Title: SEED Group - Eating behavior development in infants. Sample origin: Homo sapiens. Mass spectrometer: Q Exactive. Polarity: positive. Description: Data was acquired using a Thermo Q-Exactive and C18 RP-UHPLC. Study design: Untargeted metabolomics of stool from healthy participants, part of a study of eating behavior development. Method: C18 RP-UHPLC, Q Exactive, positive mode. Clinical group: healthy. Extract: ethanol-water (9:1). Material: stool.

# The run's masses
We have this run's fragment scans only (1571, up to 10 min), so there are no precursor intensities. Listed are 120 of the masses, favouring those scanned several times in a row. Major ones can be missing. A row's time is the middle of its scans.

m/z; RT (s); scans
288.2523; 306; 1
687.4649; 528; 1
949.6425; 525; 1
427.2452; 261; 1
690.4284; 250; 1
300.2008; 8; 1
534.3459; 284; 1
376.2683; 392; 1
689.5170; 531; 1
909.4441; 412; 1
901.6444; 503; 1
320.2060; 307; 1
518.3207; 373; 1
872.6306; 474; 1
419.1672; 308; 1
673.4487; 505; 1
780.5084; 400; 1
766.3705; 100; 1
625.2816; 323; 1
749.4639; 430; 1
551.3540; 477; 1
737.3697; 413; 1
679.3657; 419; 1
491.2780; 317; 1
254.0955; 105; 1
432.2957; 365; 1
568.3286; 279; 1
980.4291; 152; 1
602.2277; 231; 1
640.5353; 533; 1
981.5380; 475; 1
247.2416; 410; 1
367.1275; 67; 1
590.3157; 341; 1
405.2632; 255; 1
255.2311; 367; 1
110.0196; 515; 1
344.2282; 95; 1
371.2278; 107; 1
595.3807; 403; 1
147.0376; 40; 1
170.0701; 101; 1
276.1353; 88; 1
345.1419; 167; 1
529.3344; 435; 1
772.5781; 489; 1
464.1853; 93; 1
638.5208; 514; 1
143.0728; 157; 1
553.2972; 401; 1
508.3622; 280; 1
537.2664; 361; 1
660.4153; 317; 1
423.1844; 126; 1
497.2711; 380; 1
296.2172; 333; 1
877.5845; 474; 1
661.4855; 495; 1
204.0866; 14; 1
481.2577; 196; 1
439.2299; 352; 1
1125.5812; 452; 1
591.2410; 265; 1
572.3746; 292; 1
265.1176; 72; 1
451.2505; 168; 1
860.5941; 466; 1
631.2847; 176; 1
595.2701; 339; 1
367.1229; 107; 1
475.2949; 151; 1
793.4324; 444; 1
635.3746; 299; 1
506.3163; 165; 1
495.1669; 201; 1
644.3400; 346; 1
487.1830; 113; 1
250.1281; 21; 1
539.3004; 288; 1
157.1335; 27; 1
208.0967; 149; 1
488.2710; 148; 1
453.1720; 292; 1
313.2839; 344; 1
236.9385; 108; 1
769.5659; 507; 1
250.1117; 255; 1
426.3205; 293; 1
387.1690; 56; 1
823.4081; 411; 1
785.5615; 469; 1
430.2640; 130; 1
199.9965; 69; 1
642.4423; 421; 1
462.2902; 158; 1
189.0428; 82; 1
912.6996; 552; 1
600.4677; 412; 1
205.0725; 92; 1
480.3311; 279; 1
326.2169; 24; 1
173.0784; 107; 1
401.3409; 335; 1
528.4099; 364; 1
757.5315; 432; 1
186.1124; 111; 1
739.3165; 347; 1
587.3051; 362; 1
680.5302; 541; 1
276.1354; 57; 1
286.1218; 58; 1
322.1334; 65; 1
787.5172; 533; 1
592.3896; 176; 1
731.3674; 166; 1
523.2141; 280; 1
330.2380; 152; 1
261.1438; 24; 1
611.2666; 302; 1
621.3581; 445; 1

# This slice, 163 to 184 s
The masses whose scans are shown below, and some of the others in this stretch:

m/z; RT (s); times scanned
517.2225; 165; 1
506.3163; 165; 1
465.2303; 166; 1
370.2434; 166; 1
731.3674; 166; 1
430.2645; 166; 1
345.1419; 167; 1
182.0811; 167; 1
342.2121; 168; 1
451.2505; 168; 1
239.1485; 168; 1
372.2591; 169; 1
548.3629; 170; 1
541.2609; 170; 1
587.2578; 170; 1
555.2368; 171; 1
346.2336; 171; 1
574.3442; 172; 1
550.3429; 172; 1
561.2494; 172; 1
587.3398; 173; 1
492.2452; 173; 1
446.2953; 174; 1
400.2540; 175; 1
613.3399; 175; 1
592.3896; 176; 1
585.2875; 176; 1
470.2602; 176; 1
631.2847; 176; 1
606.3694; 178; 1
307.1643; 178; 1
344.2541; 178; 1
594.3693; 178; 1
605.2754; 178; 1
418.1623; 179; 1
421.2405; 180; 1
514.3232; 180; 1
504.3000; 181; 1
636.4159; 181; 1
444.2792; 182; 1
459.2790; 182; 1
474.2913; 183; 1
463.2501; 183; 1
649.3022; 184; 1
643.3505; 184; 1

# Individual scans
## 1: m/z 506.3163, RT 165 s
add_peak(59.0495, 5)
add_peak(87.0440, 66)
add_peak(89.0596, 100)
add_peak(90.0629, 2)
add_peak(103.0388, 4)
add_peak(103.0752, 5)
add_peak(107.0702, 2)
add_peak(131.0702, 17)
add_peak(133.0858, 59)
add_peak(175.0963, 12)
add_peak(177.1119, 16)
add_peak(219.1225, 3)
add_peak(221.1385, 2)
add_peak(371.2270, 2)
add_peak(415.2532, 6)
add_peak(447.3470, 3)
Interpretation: Likely formula C21H44O12 ([M+NH4]+, ion C21H48NO12+). (p = 0.96).
Assigned peaks: 59.0495 C3H7O+; 87.0440 C4H7O2+; 89.0596 C4H9O2+; 103.0752 C5H11O2+; 131.0702 C6H11O3+; 175.0963 C8H15O4+; 177.1119 C8H17O4+; 415.2532 C18H39O10+ (C3H9NO2 lost)

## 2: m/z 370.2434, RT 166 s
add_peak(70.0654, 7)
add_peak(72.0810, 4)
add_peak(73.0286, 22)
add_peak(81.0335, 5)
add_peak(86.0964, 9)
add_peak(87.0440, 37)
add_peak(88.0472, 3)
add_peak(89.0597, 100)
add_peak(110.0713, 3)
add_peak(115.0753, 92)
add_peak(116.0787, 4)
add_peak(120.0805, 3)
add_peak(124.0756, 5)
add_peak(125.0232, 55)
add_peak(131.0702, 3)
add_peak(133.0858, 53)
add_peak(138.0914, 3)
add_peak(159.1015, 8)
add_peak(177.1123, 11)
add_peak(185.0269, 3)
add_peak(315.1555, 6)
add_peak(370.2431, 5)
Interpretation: Likely formula C16H32O8 ([M+NH4]+, ion C16H36NO8+). (p = 0.96).
Assigned peaks: 73.0286 C3H5O2+; 81.0335 C5H5O+; 87.0440 C4H7O2+; 89.0597 C4H9O2+; 115.0753 C6H11O2+; 125.0232 C6H5O3+; 159.1015 C8H15O3+; 177.1123 C8H17O4+ (C8H19NO4 lost); 370.2431 C16H36NO8+ (precursor)

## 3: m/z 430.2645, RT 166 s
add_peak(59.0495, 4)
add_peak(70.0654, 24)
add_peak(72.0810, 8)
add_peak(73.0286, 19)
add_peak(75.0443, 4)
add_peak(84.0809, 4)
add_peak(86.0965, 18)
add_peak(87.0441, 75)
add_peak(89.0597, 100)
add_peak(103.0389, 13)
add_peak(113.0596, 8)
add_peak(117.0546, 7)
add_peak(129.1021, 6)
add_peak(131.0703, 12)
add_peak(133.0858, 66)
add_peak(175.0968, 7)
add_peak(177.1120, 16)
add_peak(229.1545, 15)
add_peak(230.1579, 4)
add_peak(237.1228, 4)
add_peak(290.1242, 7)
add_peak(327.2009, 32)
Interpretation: The ion is C18H40NO10+. (p = 0.98).
Assigned peaks: 59.0495 C3H7O+; 73.0286 C3H5O2+; 87.0441 C4H7O2+; 89.0597 C4H9O2+; 103.0389 C4H7O3+; 113.0596 C6H9O2+; 117.0546 C5H9O3+; 131.0703 C6H11O3+; 175.0968 C8H15O4+; 177.1120 C8H17O4+; 327.2009 C14H31O8+ (C4H9NO2 lost)

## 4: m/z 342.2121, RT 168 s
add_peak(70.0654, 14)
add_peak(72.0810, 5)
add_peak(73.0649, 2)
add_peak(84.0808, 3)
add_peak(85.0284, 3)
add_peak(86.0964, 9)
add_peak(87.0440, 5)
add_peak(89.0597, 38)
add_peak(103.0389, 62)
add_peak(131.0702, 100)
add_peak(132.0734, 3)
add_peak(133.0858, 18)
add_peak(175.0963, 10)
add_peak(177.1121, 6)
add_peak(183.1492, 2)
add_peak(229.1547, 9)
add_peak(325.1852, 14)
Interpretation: Tentatively CCOC(=O)COCCOCCOCCOCCOCCO (C14H28O8, [M+NH4]+). (p = 0.61). Class: Carboxylic acids and derivatives.
Assigned peaks: 87.0440 C4H7O2+; 89.0597 C4H9O2+; 103.0389 C4H7O3+; 131.0702 C6H11O3+; 175.0963 C8H15O4+; 177.1121 C8H17O4+ (C6H15NO4 lost); 325.1852 C14H29O8+ (NH3 lost)
Possible structures for C14H28O8 [M+NH4]+ (probability): CCOC(=O)COCCOCCOCCOCCOCCO: 61%; something else: 39%

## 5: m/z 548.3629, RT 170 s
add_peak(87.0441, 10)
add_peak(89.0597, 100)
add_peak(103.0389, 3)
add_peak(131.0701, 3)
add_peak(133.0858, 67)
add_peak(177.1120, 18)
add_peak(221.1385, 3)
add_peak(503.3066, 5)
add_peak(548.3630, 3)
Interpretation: Likely formula C24H50O12 ([M+NH4]+, ion C24H54NO12+). (p = 0.95).
Assigned peaks: 87.0441 C4H7O2+; 89.0597 C4H9O2+; 177.1120 C8H17O4+; 503.3066 C22H47O12+ (C2H7N lost); 548.3630 C24H54NO12+ (precursor)
Possible structures for C24H50O12 [M+NH4]+ (probability): CCOCCOCCOCCOCCOCCOCCOCCOCCOCCOCCOCCO (in silico): 13%; something else: 87%

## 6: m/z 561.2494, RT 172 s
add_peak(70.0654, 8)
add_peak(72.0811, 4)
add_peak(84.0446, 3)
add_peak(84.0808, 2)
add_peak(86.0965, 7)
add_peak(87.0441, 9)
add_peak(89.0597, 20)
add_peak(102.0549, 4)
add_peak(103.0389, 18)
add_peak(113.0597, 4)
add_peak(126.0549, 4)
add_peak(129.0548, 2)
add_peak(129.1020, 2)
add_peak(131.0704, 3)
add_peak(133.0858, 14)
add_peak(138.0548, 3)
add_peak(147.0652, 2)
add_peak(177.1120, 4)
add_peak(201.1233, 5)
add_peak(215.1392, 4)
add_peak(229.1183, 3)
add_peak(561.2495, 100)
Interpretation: Ranked ion formulas (unconfirmed): C21H41N2O15+, score 0.80. Under C21H41N2O15+: assigned ions: 229.1183 C10H17N2O4+, 215.1392 C10H19N2O3+, 201.1233 C9H17N2O3+, 177.1120 C8H17O4+, 147.0652 C6H11O4+, 138.0548 C7H8NO2+, 131.0704 C6H11O3+, 129.1020 C6H13N2O+, 129.0548 C6H9O3+, 126.0549 C6H8NO2+, 113.0597 C6H9O2+, 103.0389 C4H7O3+, 102.0549 C4H8NO2+, 89.0597 C4H9O2+, 87.0441 C4H7O2+, 86.0965 C5H12N+, 84.0808 C5H10N+, 84.0446 C4H6NO+, 72.0811 C4H10N+, 70.0654 C4H8N+.

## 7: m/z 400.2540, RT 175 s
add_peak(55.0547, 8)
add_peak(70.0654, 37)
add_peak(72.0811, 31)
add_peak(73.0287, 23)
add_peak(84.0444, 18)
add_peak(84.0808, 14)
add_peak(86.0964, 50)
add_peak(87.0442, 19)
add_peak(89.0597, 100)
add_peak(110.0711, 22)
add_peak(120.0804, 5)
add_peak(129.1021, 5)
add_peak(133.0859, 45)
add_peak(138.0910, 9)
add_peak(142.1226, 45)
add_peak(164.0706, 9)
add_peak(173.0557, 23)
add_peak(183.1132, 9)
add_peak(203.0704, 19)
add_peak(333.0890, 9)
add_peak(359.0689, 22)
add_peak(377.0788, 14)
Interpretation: The ion is C17H38NO9+. A better scan would help confirm this. (p = 0.95).
Assigned peaks: 55.0547 C4H7+; 73.0287 C3H5O2+; 87.0442 C4H7O2+; 89.0597 C4H9O2+; 164.0706 C9H10NO2+; 203.0704 C12H11O3+

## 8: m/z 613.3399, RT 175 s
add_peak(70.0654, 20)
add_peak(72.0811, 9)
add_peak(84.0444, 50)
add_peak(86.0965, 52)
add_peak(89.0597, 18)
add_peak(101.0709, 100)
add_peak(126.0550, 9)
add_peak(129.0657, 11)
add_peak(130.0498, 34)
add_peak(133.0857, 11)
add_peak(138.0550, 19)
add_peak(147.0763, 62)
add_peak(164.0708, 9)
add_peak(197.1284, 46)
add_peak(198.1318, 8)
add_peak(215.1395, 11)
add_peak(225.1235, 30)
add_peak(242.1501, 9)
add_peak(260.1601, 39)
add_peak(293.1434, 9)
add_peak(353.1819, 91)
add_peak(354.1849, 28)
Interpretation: Small ions: 147.0763 C5H11N2O3+, 138.0550 C7H8NO2+, 130.0498 C5H8NO3+, 129.0657 C5H9N2O2+, 126.0550 C6H8NO2+, 101.0709 C4H9N2O+, 89.0597 C4H9O2+, 86.0965 C5H12N+, 84.0444 C4H6NO+, 72.0811 C4H10N+, 70.0654 C4H8N+. Often a marker: 89.0597 (polyethylene glycol unit), 86.0965 (leucine or isoleucine immonium), 84.0444 (glutamate or glutamine fragment); isomers are possible.

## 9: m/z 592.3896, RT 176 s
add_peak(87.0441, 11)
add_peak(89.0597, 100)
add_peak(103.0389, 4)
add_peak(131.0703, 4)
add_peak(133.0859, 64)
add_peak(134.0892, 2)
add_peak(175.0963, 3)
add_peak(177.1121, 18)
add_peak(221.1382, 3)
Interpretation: Likely formula C26H54O13 ([M+NH4]+, ion C26H58NO13+). (p = 0.77).
Assigned peaks: 87.0441 C4H7O2+; 89.0597 C4H9O2+; 177.1121 C8H17O4+
Possible structures for C26H54O13 [M+NH4]+ (probability): CCOCCOCCOCCOCCOCCOCCOCCOCCOCCOCCOCCOCCO: 43%; OCCOCCOCCOCCOCCOCCCCOCCOCCOCCOCCOCCOCCO: 5%; something else: 52%

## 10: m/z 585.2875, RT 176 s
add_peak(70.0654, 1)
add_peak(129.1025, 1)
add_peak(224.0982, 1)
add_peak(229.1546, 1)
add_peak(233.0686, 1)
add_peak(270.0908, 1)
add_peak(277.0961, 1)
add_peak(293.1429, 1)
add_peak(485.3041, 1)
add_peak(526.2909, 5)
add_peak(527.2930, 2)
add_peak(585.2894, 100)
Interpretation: Small ions: 129.1025 C6H13N2O+, 70.0654 C4H8N+. Often a marker: 70.0654 (proline immonium); isomers are possible.

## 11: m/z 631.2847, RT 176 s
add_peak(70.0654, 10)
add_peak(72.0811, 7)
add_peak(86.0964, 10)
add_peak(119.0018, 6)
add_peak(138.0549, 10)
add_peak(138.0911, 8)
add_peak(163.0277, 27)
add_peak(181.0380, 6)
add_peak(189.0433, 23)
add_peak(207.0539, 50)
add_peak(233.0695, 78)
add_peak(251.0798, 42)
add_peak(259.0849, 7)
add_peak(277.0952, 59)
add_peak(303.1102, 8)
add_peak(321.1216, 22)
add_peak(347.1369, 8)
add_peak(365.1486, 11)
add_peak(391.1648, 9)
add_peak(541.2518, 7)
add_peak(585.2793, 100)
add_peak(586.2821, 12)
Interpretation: Mass differences fit CH2O2 to 585.2793. Small ions: 138.0911 C8H12NO+, 138.0549 C7H8NO2+, 86.0964 C5H12N+, 72.0811 C4H10N+, 70.0654 C4H8N+.

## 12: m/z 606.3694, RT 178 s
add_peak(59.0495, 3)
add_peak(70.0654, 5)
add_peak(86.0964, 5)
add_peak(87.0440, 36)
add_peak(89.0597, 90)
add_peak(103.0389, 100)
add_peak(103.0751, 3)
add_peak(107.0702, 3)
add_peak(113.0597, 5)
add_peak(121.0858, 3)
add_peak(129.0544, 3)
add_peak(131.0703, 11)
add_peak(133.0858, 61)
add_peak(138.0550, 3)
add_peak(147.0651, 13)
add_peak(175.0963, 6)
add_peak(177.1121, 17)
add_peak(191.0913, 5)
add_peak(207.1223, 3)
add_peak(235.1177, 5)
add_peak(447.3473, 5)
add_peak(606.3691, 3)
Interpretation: Likely formula C26H52O14 ([M+NH4]+, ion C26H56NO14+). (p = 0.99).
Assigned peaks: 87.0440 C4H7O2+; 89.0597 C4H9O2+; 103.0389 C4H7O3+; 113.0597 C6H9O2+; 131.0703 C6H11O3+; 147.0651 C6H11O4+; 175.0963 C8H15O4+; 177.1121 C8H17O4+; 191.0913 C8H15O5+; 235.1177 C10H19O6+; 606.3691 C26H56NO14+ (precursor)
Possible structures for C26H52O14 [M+NH4]+ (probability): CCOC(=O)COCCOCCOCCOCCOCCOCCOCCOCCOCCOCCOCCO (in silico): 11%; COC(=O)CCOCCOCCOCCOCCOCCOCCOCCOCCOCCOCCOCCO: 6%; something else: 83%

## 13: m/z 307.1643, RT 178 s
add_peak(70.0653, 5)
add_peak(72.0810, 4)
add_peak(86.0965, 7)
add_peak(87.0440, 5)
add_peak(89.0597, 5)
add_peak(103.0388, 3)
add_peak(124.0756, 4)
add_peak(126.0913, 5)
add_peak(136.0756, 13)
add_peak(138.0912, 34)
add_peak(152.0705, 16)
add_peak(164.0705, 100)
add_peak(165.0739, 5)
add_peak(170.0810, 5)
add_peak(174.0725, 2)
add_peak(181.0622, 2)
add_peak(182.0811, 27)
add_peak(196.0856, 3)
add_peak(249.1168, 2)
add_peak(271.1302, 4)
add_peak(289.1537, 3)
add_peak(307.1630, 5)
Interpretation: The ion is C16H23N2O4+. (p = 0.99).
Assigned peaks: 70.0653 C4H8N+; 86.0965 C5H12N+; 87.0440 C4H7O2+; 124.0756 C7H10NO+ (C9H13NO3 lost); 126.0913 C7H12NO+ (C9H11NO3 lost); 136.0756 C8H10NO+ (C8H13NO3 lost); 138.0912 C8H12NO+ (C8H11NO3 lost); 152.0705 C8H10NO2+ (C8H13NO2 lost); 164.0705 C9H10NO2+ (C7H13NO2 lost); 170.0810 C8H12NO3+ (C8H11NO lost); 182.0811 C9H12NO3+ (C7H11NO lost); 307.1630 C16H23N2O4+ (precursor)

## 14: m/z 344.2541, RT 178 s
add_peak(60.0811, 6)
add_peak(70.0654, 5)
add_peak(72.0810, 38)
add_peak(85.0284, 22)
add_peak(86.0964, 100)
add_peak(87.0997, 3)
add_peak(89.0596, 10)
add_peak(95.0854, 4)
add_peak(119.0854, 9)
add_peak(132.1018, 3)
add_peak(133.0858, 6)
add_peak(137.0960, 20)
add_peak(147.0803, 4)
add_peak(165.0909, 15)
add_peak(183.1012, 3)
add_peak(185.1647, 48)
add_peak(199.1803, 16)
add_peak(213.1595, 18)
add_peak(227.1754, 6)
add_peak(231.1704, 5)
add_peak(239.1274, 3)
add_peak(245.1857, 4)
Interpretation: Likely formula C17H33N3O4 ([M+H]+, ion C17H34N3O4+). (p = 0.94). Class: Polypeptides.
Assigned peaks: 60.0811 C3H10N+; 70.0654 C4H8N+; 72.0810 C4H10N+; 85.0284 C4H5O2+; 86.0964 C5H12N+; 95.0854 C7H11+; 119.0854 C9H11+; 137.0960 C9H13O+; 165.0909 C10H13O2+; 185.1647 C10H21N2O+ (C7H13NO3 lost); 199.1803 C11H23N2O+ (C6H11NO3 lost); 213.1595 C11H21N2O2+ (C6H13NO2 lost); 227.1754 C12H23N2O2+ (C5H11NO2 lost); 231.1704 C11H23N2O3+ (C6H11NO lost); 245.1857 C12H25N2O3+ (C5H9NO lost)
Possible structures for C17H33N3O4 [M+H]+ (probability): Val-Ile-Ile, CCC(C)C(NC(=O)C(NC(=O)C(N)C(C)C)C(C)CC)C(=O)O: 6%; Val-Ile-Leu, CCC(C)C(NC(=O)C(N)C(C)C)C(=O)NC(CC(C)C)C(=O)O: 4%; Val-Leu-Ile, CCC(C)C(NC(=O)C(CC(C)C)NC(=O)C(N)C(C)C)C(=O)O: 3%; something else: 87%

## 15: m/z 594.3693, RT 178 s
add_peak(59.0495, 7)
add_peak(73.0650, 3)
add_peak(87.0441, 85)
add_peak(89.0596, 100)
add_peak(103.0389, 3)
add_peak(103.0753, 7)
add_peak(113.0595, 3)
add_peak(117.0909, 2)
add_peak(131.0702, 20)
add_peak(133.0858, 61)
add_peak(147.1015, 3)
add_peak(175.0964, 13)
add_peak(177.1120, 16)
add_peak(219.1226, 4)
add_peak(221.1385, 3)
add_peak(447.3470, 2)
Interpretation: Likely formula C25H52O14 ([M+NH4]+, ion C25H56NO14+). (p = 0.81).
Assigned peaks: 59.0495 C3H7O+; 87.0441 C4H7O2+; 89.0596 C4H9O2+; 103.0753 C5H11O2+; 131.0702 C6H11O3+; 175.0964 C8H15O4+; 177.1120 C8H17O4+

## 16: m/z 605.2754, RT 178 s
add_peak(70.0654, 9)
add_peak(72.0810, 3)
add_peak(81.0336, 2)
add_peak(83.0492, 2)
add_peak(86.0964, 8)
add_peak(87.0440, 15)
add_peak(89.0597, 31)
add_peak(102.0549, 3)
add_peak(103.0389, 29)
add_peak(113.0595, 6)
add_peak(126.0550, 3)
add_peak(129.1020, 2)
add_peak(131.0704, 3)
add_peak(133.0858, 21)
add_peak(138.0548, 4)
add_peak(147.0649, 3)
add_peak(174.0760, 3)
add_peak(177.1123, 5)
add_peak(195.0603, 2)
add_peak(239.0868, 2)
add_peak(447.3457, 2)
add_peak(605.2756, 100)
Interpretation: Ranked ion formulas (unconfirmed): C23H45N2O16+, score 0.82. Under C23H45N2O16+: peaks explained: 239.0868 C7H15N2O7+, 195.0603 C5H11N2O6+, 177.1123 C8H17O4+, 174.0760 C7H12NO4+, 147.0649 C6H11O4+, 138.0548 C7H8NO2+, 131.0704 C6H11O3+, 129.1020 C6H13N2O+, 126.0550 C6H8NO2+, 113.0595 C6H9O2+, 103.0389 C4H7O3+, 102.0549 C4H8NO2+, 89.0597 C4H9O2+, 87.0440 C4H7O2+, 86.0964 C5H12N+, 83.0492 C5H7O+, 81.0336 C5H5O+, 72.0810 C4H10N+, 70.0654 C4H8N+.

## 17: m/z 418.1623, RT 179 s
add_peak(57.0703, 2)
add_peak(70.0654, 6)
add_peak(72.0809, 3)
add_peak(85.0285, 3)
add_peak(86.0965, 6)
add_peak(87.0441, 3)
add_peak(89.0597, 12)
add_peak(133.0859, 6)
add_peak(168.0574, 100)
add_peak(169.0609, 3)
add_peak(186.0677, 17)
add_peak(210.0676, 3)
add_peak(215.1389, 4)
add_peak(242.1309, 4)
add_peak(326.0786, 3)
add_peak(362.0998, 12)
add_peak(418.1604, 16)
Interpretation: [M+H]+ of C19H28ClNO7; probably CC(NC(C)(C)C)C(OC1OC(C(=O)O)C(O)C(O)C1O)c1cccc(Cl)c1 or a near isomer. (p = 0.71).
Assigned peaks: 70.0654 C4H8N+; 86.0965 C5H12N+; 89.0597 C4H9O2+; 168.0574 C9H11ClN+; 186.0677 C9H13ClNO+; 362.0998 C15H21ClNO7+ (C4H8 lost); 418.1604 C19H29ClNO7+ (precursor)

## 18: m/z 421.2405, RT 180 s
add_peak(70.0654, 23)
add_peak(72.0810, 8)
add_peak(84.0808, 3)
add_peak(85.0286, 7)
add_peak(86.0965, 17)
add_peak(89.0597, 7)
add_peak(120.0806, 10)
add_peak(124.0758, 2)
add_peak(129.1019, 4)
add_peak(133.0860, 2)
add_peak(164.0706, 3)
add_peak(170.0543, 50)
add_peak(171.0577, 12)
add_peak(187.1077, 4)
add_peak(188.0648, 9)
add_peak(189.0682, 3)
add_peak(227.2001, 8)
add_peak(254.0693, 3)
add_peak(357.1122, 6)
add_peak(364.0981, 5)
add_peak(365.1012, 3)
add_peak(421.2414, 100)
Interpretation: Small ions: 129.1019 C6H13N2O+, 120.0806 C8H10N+, 89.0597 C4H9O2+, 86.0965 C5H12N+, 85.0286 C4H5O2+, 84.0808 C5H10N+, 72.0810 C4H10N+, 70.0654 C4H8N+. Often a marker: 120.0806 (phenylalanine immonium), 86.0965 (leucine or isoleucine immonium), 70.0654 (proline immonium); isomers are possible.

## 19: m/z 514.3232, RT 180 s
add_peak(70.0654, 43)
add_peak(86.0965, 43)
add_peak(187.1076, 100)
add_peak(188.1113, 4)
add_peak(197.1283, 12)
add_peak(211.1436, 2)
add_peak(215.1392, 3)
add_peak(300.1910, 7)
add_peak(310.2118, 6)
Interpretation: Best ion formula, uncertain: C24H44N5O7+. (p = 0.67).
Assigned peaks: 70.0654 C4H8N+; 86.0965 C5H12N+; 187.1076 C8H15N2O3+; 197.1283 C10H17N2O2+; 300.1910 C14H26N3O4+; 310.2118 C16H28N3O3+

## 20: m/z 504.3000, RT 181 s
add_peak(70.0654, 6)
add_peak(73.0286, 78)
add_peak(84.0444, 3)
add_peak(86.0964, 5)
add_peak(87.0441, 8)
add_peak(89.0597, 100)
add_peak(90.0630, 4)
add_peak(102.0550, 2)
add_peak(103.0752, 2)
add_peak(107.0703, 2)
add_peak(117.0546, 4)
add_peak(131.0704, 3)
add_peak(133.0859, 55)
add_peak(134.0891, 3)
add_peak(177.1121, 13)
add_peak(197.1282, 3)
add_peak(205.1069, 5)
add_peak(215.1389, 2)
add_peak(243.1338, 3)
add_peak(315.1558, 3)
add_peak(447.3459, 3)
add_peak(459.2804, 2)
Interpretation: Likely formula C21H42O12 ([M+NH4]+, ion C21H46NO12+). (p = 0.92).
Assigned peaks: 73.0286 C3H5O2+; 87.0441 C4H7O2+; 89.0597 C4H9O2+; 177.1121 C8H17O4+; 205.1069 C9H17O5+

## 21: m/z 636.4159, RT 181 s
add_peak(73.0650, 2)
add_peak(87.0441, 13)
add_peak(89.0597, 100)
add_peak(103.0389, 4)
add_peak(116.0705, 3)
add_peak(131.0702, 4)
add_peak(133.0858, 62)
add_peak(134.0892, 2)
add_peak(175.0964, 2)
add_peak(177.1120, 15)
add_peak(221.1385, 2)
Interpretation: Likely formula C28H58O14 ([M+NH4]+, ion C28H62NO14+). (p = 0.94).
Assigned peaks: 87.0441 C4H7O2+; 89.0597 C4H9O2+; 103.0389 C4H7O3+; 131.0702 C6H11O3+; 177.1120 C8H17O4+
Possible structures for C28H58O14 [M+NH4]+ (probability): CCOCCOCCOCCOCCOCCOCCOCCOCCOCCOCCOCCOCCOCCO: 19%; OCCOCCOCCOCCOCCOCCOCCCCOCCOCCOCCOCCOCCOCCO (in silico): 13%; something else: 68%

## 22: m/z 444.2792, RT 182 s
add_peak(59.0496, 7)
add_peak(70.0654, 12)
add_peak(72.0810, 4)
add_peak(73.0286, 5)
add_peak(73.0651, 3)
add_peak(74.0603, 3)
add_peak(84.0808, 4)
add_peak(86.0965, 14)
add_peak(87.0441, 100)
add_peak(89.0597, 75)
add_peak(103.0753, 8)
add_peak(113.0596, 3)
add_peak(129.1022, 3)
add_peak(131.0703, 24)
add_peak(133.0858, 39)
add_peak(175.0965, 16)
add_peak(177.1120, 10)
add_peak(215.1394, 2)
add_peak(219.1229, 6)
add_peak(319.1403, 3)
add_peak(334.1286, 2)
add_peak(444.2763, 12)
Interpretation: Likely formula C19H38O10 ([M+NH4]+, ion C19H42NO10+). (p = 0.90).
Assigned peaks: 59.0496 C3H7O+; 73.0286 C3H5O2+; 87.0441 C4H7O2+; 89.0597 C4H9O2+; 103.0753 C5H11O2+; 131.0703 C6H11O3+; 175.0965 C8H15O4+; 177.1120 C8H17O4+; 219.1229 C10H19O5+; 444.2763 C19H42NO10+ (precursor)
Possible structures for C19H38O10 [M+NH4]+ (probability): COCCOCCOCCOCCOCCOCCOCCOCCC(=O)OC: 14%; OCCOCCOCCOCCOCCOCCOCCOCCOCC1CO1: 5%; something else: 81%

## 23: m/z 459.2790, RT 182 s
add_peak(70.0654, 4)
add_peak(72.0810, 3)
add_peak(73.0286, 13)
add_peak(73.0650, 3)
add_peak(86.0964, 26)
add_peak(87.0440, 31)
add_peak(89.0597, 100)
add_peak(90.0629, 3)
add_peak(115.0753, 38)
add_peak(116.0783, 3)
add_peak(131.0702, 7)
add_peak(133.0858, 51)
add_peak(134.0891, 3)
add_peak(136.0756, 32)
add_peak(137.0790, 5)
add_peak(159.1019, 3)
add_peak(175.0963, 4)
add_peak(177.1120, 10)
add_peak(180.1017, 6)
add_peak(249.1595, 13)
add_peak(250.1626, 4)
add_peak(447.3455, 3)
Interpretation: Small ions: 136.0756 C8H10NO+, 131.0702 C6H11O3+, 115.0753 C6H11O2+, 89.0597 C4H9O2+, 87.0440 C4H7O2+, 86.0964 C5H12N+, 73.0286 C3H5O2+. Often a marker: 136.0756 (tyrosine immonium), 89.0597 (polyethylene glycol unit), 86.0964 (leucine or isoleucine immonium); isomers are possible.

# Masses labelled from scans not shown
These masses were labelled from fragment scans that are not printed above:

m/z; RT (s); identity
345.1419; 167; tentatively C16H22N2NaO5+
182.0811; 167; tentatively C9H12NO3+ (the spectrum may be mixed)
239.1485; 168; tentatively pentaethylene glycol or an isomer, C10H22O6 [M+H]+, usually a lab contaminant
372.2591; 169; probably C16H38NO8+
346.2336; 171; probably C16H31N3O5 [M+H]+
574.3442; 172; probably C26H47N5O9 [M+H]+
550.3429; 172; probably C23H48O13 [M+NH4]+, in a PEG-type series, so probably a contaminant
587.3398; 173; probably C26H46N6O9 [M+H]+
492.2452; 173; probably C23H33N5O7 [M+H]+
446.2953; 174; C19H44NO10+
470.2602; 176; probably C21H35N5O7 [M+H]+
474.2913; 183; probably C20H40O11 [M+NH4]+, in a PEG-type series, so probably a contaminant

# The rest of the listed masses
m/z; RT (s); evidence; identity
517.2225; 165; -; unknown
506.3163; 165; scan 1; probably C21H44O12 [M+NH4]+, in a PEG-type series, so probably a contaminant
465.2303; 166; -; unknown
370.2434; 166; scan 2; probably C16H32O8 [M+NH4]+
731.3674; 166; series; probably a PEG-type polymer or detergent, in a series with steps of C2H4O
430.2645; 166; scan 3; C18H40NO10+, in a PEG-type series, so probably a contaminant
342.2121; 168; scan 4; tentatively CCOC(=O)COCCOCCOCCOCCOCCO, C14H28O8 [M+NH4]+, usually a lab contaminant
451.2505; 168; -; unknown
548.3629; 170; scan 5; probably C24H50O12 [M+NH4]+, in a PEG-type series, so probably a contaminant
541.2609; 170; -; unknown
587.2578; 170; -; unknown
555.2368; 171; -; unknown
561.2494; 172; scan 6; unknown
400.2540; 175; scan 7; probably C17H38NO9+
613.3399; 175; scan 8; unknown
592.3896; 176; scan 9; probably C26H54O13 [M+NH4]+, in a PEG-type series, so probably a contaminant
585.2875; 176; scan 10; unknown
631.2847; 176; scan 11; unknown
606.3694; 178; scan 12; probably C26H52O14 [M+NH4]+
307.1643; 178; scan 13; C16H23N2O4+
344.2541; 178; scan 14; probably C17H33N3O4 [M+H]+
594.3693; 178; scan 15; probably C25H52O14 [M+NH4]+, in a PEG-type series, so probably a contaminant
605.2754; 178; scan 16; unknown
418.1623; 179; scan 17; likely CC(NC(C)(C)C)C(OC1OC(C(=O)O)C(O)C(O)C1O)c1cccc(Cl)c1 or an isomer, C19H28ClNO7 [M+H]+
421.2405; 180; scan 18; unknown
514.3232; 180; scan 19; tentatively C24H44N5O7+
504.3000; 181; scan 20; probably C21H42O12 [M+NH4]+
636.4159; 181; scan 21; probably C28H58O14 [M+NH4]+, in a PEG-type series, so probably a contaminant
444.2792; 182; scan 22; probably C19H38O10 [M+NH4]+
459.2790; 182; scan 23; unknown
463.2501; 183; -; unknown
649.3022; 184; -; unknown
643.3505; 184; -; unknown